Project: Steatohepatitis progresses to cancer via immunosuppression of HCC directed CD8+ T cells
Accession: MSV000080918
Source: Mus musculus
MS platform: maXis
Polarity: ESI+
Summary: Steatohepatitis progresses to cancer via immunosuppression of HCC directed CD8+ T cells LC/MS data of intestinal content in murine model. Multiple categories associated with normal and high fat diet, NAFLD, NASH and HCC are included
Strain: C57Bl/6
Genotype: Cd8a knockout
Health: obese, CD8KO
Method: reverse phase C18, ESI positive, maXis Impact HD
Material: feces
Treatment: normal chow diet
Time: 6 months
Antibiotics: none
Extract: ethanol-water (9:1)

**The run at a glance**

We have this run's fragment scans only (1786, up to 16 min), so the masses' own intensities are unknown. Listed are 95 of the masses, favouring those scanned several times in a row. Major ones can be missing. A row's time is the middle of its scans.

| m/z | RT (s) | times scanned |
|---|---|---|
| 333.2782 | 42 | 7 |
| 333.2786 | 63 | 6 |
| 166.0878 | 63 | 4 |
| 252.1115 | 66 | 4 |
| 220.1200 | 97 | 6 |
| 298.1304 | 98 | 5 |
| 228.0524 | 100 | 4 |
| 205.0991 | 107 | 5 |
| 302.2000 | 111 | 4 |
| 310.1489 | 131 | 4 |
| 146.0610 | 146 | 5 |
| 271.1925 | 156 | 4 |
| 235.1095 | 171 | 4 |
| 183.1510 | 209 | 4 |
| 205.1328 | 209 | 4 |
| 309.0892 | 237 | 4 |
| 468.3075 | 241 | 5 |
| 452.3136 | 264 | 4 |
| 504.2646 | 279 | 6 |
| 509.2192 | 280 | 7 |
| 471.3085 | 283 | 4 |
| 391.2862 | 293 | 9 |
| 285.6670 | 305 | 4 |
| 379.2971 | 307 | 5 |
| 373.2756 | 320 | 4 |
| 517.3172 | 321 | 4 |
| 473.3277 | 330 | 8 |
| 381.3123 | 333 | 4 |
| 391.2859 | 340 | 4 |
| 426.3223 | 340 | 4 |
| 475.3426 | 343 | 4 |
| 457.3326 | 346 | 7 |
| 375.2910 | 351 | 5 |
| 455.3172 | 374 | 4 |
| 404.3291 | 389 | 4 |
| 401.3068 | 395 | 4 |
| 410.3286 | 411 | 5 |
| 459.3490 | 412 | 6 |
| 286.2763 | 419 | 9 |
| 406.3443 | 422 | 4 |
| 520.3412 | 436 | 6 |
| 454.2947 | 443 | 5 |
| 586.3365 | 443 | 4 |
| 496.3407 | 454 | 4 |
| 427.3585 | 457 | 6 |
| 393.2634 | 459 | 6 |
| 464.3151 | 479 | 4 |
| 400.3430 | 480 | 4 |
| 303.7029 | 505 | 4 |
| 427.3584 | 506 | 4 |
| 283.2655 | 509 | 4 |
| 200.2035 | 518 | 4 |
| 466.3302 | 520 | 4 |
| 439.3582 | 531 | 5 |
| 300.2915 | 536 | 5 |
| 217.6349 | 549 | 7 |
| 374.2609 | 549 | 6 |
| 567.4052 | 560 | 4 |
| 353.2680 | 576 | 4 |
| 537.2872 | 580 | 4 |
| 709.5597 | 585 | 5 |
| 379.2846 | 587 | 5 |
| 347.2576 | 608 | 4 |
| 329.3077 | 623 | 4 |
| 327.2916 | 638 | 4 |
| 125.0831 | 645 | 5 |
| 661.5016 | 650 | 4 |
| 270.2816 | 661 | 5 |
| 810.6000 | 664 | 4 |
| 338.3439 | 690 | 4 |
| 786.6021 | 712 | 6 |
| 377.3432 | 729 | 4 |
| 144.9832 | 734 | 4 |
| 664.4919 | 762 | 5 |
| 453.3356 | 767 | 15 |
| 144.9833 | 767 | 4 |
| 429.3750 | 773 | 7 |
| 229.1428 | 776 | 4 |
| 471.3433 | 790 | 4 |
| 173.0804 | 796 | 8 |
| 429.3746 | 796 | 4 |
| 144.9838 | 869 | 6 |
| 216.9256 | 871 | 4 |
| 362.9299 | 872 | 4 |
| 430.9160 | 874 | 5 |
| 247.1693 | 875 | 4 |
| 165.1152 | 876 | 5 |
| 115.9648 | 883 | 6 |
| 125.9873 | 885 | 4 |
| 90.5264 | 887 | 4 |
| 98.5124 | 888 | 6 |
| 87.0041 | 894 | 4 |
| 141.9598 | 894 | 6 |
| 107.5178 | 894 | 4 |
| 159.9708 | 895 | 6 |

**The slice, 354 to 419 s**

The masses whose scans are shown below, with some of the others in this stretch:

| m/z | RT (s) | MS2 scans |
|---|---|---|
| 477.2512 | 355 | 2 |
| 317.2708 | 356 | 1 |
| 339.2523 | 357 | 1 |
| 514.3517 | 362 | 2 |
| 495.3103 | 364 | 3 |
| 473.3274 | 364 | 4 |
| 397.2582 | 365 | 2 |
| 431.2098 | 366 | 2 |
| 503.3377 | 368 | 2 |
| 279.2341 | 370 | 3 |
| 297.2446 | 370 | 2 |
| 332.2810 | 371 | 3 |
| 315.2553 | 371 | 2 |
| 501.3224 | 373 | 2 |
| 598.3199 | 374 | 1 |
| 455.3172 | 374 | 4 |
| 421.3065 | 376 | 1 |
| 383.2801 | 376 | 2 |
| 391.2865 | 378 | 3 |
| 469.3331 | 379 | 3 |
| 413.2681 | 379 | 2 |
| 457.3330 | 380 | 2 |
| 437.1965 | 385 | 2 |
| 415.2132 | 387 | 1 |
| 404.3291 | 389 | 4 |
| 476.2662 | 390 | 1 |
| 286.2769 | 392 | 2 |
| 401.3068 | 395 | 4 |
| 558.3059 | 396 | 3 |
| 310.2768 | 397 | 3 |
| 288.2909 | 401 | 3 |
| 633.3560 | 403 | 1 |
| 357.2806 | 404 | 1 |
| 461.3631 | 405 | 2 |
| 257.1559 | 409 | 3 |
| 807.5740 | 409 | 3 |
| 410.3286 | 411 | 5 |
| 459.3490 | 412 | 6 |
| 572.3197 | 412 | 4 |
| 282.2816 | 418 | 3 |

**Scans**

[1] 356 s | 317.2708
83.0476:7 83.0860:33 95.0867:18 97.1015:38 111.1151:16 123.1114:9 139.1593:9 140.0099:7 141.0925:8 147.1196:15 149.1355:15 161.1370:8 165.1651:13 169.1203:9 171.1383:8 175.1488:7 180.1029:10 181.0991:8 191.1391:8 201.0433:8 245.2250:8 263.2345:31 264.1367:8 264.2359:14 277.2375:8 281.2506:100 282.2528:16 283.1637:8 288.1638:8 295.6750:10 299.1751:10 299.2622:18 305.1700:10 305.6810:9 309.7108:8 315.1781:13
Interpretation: Ion formula probably C18H37O4+.

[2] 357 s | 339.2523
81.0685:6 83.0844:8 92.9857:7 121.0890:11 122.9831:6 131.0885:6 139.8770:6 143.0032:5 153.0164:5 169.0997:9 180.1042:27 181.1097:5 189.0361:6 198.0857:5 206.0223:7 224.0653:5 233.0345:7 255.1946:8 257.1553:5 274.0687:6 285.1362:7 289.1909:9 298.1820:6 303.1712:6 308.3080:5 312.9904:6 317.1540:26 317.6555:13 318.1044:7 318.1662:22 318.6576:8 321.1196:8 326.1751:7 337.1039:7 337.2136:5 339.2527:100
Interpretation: Ion formula probably C20H35O4+. This scan alone may not settle the call.

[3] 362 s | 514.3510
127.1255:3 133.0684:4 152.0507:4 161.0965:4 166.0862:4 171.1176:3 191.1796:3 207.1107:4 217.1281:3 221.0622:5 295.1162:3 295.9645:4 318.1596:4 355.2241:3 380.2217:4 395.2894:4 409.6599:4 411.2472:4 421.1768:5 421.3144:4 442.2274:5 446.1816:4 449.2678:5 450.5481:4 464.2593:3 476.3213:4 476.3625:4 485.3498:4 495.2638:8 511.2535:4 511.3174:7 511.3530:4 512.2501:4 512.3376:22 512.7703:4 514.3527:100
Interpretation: No confident match or formula.

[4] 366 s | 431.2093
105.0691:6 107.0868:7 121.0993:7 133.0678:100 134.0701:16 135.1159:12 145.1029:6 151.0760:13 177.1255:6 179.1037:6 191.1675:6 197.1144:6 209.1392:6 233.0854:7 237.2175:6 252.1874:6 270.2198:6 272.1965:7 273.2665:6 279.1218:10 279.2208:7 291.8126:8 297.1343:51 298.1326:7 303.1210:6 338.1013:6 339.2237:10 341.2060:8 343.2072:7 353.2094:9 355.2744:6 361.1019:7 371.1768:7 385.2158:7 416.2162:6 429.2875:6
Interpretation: Ion formula probably C24H31O7+. This scan alone may not settle the call. Much of the strong signal is not assigned to this ion.

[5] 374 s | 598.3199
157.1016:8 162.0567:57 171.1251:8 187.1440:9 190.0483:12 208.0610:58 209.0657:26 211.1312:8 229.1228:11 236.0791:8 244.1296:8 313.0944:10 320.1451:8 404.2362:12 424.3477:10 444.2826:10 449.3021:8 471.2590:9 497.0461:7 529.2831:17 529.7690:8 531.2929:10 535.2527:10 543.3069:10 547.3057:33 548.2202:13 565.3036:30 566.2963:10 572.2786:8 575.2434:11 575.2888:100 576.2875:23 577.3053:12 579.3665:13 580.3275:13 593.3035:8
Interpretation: Losses from the precursor: CH4O to 566.2963. By mass alone: 157.1016 C12H13+.

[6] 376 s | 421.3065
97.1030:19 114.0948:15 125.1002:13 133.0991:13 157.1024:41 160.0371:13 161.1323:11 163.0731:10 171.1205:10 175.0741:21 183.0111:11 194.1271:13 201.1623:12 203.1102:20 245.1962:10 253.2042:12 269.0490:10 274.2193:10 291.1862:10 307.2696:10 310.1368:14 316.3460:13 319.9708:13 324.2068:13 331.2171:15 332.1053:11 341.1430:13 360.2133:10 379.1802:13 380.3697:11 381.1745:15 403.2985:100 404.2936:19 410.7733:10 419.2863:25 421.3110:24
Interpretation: Ion formula probably C24H41N2O4+. This scan alone may not settle the call.

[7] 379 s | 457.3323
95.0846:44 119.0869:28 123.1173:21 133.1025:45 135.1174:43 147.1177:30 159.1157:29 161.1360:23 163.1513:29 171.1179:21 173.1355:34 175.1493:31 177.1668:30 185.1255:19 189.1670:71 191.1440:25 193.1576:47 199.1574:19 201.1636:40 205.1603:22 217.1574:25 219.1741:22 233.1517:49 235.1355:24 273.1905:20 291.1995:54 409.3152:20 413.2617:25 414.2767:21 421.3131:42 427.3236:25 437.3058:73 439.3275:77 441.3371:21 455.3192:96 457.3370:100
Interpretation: Ranked ion formulas (unconfirmed): C26H49O4S+, score 0.10. Losses from the precursor: CH2O to 427.3236, 2 H2O to 421.3131. By mass alone: 135.1174 C10H15+, 123.1173 C9H15+.

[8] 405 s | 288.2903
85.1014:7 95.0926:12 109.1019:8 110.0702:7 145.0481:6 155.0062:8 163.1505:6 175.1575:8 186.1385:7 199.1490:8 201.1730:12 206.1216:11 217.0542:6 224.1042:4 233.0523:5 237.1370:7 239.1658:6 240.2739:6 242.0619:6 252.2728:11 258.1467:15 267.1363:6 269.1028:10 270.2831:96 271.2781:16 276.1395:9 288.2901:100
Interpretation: Ion formula probably C17H38NO2+.

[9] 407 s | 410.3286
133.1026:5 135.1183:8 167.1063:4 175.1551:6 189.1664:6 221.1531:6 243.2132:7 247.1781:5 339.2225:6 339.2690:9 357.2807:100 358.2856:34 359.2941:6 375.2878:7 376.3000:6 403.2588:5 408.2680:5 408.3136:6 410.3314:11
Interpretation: Ion C24H44NO4+, likely [M+NH4]+ of C24H40O4; structure open. Estimated probability 0.92. Likely class: Steroids and steroid derivatives.
Candidates for C24H40O4 [M+NH4]+, with the chance of each: CC(CCC(=O)O)C1CCC2C3CCC4CC(O)CCC4(C)C3C(O)CC12C (7%); Deoxycholic acid, CC(CCC(=O)O)C1CCC2C3CCC4CC(O)CCC4(C)C3CC(O)C12C (6%); 11beta,12beta-Dihydroxy-5beta-cholan-24-oic Acid, CC(CCC(=O)O)C1CCC2C3CCC4CCCCC4(C)C3C(O)C(O)C12C (6%); Hyodeoxycholic acid, CC(CCC(=O)O)C1CCC2C3CC(O)C4CC(O)CCC4(C)C3CCC12C (6%); ChenoDeoxyCholic acid, CC(CCC(=O)O)C1CCC2C3C(O)CC4CC(O)CCC4(C)C3CCC12C (5%); none of these (70%)
Fragment ions: 375.2878 = C24H39O3+ (loss of H2O + NH3); 357.2807 = C24H37O2+ (loss of 2 H2O + NH3); 339.2690 = C24H35O+; 221.1531 = C14H21O2+; 167.1063 = C10H15O2+; 135.1183 = C10H15+; 133.1026 = C10H13+

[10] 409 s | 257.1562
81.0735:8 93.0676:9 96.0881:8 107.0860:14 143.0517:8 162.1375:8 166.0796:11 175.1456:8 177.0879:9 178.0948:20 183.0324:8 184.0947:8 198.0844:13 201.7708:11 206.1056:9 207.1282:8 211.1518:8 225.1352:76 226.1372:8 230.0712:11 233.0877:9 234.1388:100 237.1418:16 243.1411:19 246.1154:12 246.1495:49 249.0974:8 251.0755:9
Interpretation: Losses from the precursor: C3H9N to 198.0844. By mass alone: 107.0860 C8H11+.

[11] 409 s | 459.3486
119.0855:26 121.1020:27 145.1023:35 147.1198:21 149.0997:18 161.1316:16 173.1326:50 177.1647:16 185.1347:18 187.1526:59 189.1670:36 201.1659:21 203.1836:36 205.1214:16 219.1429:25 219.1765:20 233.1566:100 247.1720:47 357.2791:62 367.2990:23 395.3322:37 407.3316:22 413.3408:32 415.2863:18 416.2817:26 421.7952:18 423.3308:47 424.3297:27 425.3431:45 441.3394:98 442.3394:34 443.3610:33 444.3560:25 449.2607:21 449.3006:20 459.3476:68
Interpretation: Ion formula probably C29H47O4+.

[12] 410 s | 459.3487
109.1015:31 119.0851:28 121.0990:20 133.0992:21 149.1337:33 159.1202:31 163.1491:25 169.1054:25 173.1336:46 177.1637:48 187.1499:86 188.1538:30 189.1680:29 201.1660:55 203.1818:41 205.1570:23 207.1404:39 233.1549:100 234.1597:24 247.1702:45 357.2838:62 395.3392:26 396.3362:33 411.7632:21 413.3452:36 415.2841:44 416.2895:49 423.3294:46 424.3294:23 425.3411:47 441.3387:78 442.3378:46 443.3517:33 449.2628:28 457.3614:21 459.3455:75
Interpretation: Ion C29H47O4+, likely [M+H]+ of C29H46O4; structure open. Estimated probability 0.79. Likely class: Prenol lipids.
Fragment ions: 459.3455 = C29H47O4+ (precursor); 441.3387 = C29H45O3+ (loss of H2O); 423.3294 = C29H43O2+ (loss of 2 H2O); 415.2841 = C26H39O4+ (loss of C3H8); 413.3452 = C28H45O2+ (loss of CH2O2); 247.1702 = C16H23O2+; 233.1549 = C15H21O2+; 205.1570 = C14H21O+; 187.1499 = C14H19+; 177.1637 = C13H21+; 173.1336 = C13H17+; 163.1491 = C12H19+; 149.1337 = C11H17+; 119.0851 = C9H11+; 109.1015 = C8H13+

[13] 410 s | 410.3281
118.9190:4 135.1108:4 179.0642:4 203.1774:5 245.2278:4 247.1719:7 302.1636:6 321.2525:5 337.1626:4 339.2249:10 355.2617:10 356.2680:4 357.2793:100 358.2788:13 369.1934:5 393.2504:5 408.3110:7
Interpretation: Ion formula probably C24H44NO4+. Estimated probability 0.86. Likely class: Steroids and steroid derivatives.
Candidates for C24H40O4 [M+NH4]+, with the chance of each: Hyodeoxycholic acid, CC(CCC(=O)O)C1CCC2C3CC(O)C4CC(O)CCC4(C)C3CCC12C (7%); ChenoDeoxyCholic acid, CC(CCC(=O)O)C1CCC2C3C(O)CC4CC(O)CCC4(C)C3CCC12C (4%); Deoxycholic acid, CC(CCC(=O)O)C1CCC2C3CCC4CC(O)CCC4(C)C3CC(O)C12C (3%); Isodeoxycholic acid, CC(CCC(=O)O)C1CCC2C3C(O)CC4CCCCC4(C)C3CC(O)C12C (3%); none of these (83%)
Fragment ions: 357.2793 = C24H37O2+ (loss of 2 H2O + NH3); 245.2278 = C18H29+; 203.1774 = C15H23+

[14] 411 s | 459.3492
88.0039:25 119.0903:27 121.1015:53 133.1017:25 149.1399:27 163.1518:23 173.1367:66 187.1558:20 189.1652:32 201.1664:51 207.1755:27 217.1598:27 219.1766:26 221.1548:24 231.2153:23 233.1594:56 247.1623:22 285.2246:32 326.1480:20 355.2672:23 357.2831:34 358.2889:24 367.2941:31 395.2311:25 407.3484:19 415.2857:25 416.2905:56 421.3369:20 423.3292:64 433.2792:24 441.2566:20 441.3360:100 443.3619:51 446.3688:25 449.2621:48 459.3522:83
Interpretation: Ion formula probably C29H47O4+. This scan alone may not settle the call. Much of the strong signal is not assigned to this ion.

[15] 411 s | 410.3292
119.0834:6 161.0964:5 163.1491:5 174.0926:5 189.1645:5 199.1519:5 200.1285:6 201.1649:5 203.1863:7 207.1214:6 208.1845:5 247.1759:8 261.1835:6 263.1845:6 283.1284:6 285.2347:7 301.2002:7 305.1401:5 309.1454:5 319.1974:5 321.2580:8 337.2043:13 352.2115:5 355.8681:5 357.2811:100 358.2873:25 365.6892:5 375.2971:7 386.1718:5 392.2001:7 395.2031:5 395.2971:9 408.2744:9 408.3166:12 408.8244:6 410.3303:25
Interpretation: [M+NH4]+ of C24H40O4; a weak lead is ChenoDeoxyCholic acid, CC(CCC(=O)O)C1CCC2C3C(O)CC4CC(O)CCC4(C)C3CCC12C or something close to it. Estimated probability 0.56. Likely class: Steroids and steroid derivatives.
Candidates for C24H40O4 [M+NH4]+, with the chance of each: ChenoDeoxyCholic acid, CC(CCC(=O)O)C1CCC2C3C(O)CC4CC(O)CCC4(C)C3CCC12C (7%); Hyodeoxycholic acid, CC(CCC(=O)O)C1CCC2C3CC(O)C4CC(O)CCC4(C)C3CCC12C (6%); Deoxycholic acid, CC(CCC(=O)O)C1CCC2C3CCC4CC(O)CCC4(C)C3CC(O)C12C (3%); none of these (84%)
Fragment ions: 410.3303 = C24H44NO4+ (precursor); 357.2811 = C24H37O2+ (loss of 2 H2O + NH3); 321.2580 = C24H33+; 201.1649 = C15H21+; 200.1285 = C10H18NO3+; 189.1645 = C14H21+; 174.0926 = C11H12NO+; 163.1491 = C12H19+; 161.0964 = C11H13O+

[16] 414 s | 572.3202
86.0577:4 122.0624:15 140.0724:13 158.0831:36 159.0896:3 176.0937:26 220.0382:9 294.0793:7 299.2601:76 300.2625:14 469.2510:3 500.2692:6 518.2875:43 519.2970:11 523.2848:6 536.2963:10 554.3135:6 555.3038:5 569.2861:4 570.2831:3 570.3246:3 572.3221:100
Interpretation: Losses from the precursor: 2 H2O to 536.2963, 3 H2O to 518.2875.

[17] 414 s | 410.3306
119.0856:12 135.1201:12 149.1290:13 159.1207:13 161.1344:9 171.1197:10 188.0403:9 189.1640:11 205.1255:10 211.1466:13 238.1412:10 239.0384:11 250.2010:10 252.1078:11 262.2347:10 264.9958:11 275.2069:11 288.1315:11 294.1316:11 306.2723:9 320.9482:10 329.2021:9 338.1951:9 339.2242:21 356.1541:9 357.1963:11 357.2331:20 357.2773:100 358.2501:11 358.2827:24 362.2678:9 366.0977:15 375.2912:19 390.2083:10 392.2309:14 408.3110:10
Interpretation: Composition C24H44NO4+; not identified further. This scan alone may not settle the call.

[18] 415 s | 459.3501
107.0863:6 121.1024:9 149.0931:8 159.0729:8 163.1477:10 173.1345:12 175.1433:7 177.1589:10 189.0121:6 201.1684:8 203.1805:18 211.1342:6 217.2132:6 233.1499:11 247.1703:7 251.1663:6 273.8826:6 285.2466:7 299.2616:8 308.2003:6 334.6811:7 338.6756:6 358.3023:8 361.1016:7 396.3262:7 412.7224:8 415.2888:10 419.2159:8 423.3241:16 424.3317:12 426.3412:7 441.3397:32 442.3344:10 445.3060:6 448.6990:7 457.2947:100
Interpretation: Composition C29H47O4+; not identified further. This scan alone may not settle the call.

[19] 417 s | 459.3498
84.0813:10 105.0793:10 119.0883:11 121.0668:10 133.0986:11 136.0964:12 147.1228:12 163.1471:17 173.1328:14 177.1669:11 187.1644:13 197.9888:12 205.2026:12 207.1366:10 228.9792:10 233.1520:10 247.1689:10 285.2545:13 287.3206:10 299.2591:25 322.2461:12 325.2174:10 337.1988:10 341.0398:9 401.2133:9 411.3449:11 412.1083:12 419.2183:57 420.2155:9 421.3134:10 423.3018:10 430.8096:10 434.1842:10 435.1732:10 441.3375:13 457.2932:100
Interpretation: Composition C29H47O4+; not identified further. This scan alone may not settle the call. Much of the strong signal is not assigned to this ion.

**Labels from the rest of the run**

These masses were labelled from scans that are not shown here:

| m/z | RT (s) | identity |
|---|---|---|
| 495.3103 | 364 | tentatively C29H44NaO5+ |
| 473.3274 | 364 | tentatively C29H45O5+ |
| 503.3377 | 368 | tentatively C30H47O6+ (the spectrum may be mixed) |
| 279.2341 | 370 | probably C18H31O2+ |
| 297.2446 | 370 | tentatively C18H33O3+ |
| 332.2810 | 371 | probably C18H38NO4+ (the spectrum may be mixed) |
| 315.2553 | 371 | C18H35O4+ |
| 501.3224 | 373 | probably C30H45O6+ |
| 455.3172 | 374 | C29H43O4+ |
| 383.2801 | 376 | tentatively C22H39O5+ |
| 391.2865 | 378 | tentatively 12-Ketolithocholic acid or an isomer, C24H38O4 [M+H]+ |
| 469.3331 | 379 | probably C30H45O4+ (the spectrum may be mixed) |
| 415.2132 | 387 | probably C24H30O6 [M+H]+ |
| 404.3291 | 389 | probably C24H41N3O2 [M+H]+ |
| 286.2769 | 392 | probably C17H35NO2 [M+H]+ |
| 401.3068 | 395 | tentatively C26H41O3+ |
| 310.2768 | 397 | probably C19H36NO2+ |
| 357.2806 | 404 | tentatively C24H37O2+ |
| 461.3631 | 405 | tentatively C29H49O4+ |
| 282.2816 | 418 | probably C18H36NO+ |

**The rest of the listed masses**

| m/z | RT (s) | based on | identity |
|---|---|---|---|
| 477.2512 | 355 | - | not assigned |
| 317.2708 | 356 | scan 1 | tentatively C18H37O4+ |
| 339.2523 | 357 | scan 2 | tentatively C20H35O4+ |
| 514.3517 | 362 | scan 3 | not assigned |
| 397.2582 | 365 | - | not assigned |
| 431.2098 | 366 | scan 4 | tentatively C24H31O7+ (the spectrum may be mixed) |
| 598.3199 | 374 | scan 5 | not assigned |
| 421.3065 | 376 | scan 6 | tentatively C24H41N2O4+ |
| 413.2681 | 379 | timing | probably [M+Na]+ of the molecule that gives 391.2865 (tentatively 12-Ketolithocholic acid or an isomer) |
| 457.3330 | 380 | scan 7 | not assigned |
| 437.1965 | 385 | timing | probably [M+Na]+ of the molecule that gives 415.2132 (C24H30O6) |
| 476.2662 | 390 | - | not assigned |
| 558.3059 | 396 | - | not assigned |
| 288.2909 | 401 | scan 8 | tentatively C17H38NO2+ |
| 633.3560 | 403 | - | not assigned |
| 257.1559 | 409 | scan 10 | not assigned |
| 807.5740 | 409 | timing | probably [2M+Na]+ of the molecule that gives 410.3286 (tentatively ChenoDeoxyCholic acid or an isomer) |
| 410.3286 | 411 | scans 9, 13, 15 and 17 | tentatively ChenoDeoxyCholic acid or an isomer, C24H40O4 [M+NH4]+ |
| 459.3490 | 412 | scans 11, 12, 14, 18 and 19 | probably C29H46O4 [M+H]+ |
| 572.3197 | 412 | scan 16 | not assigned |

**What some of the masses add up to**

- At 378 s, 2 masses probably come from one molecule, tentatively 12-Ketolithocholic acid or an isomer (C24H38O4): 391.2865 [M+H]+ and 413.2681 [M+Na]+.
- At 387 s, 2 masses probably come from one molecule, C24H30O6: 415.2132 [M+H]+ and 437.1965 [M+Na]+.
- At 411 s, 2 masses probably come from one molecule, tentatively ChenoDeoxyCholic acid or an isomer (C24H40O4): 410.3286 [M+NH4]+ and 807.5740 [2M+Na]+.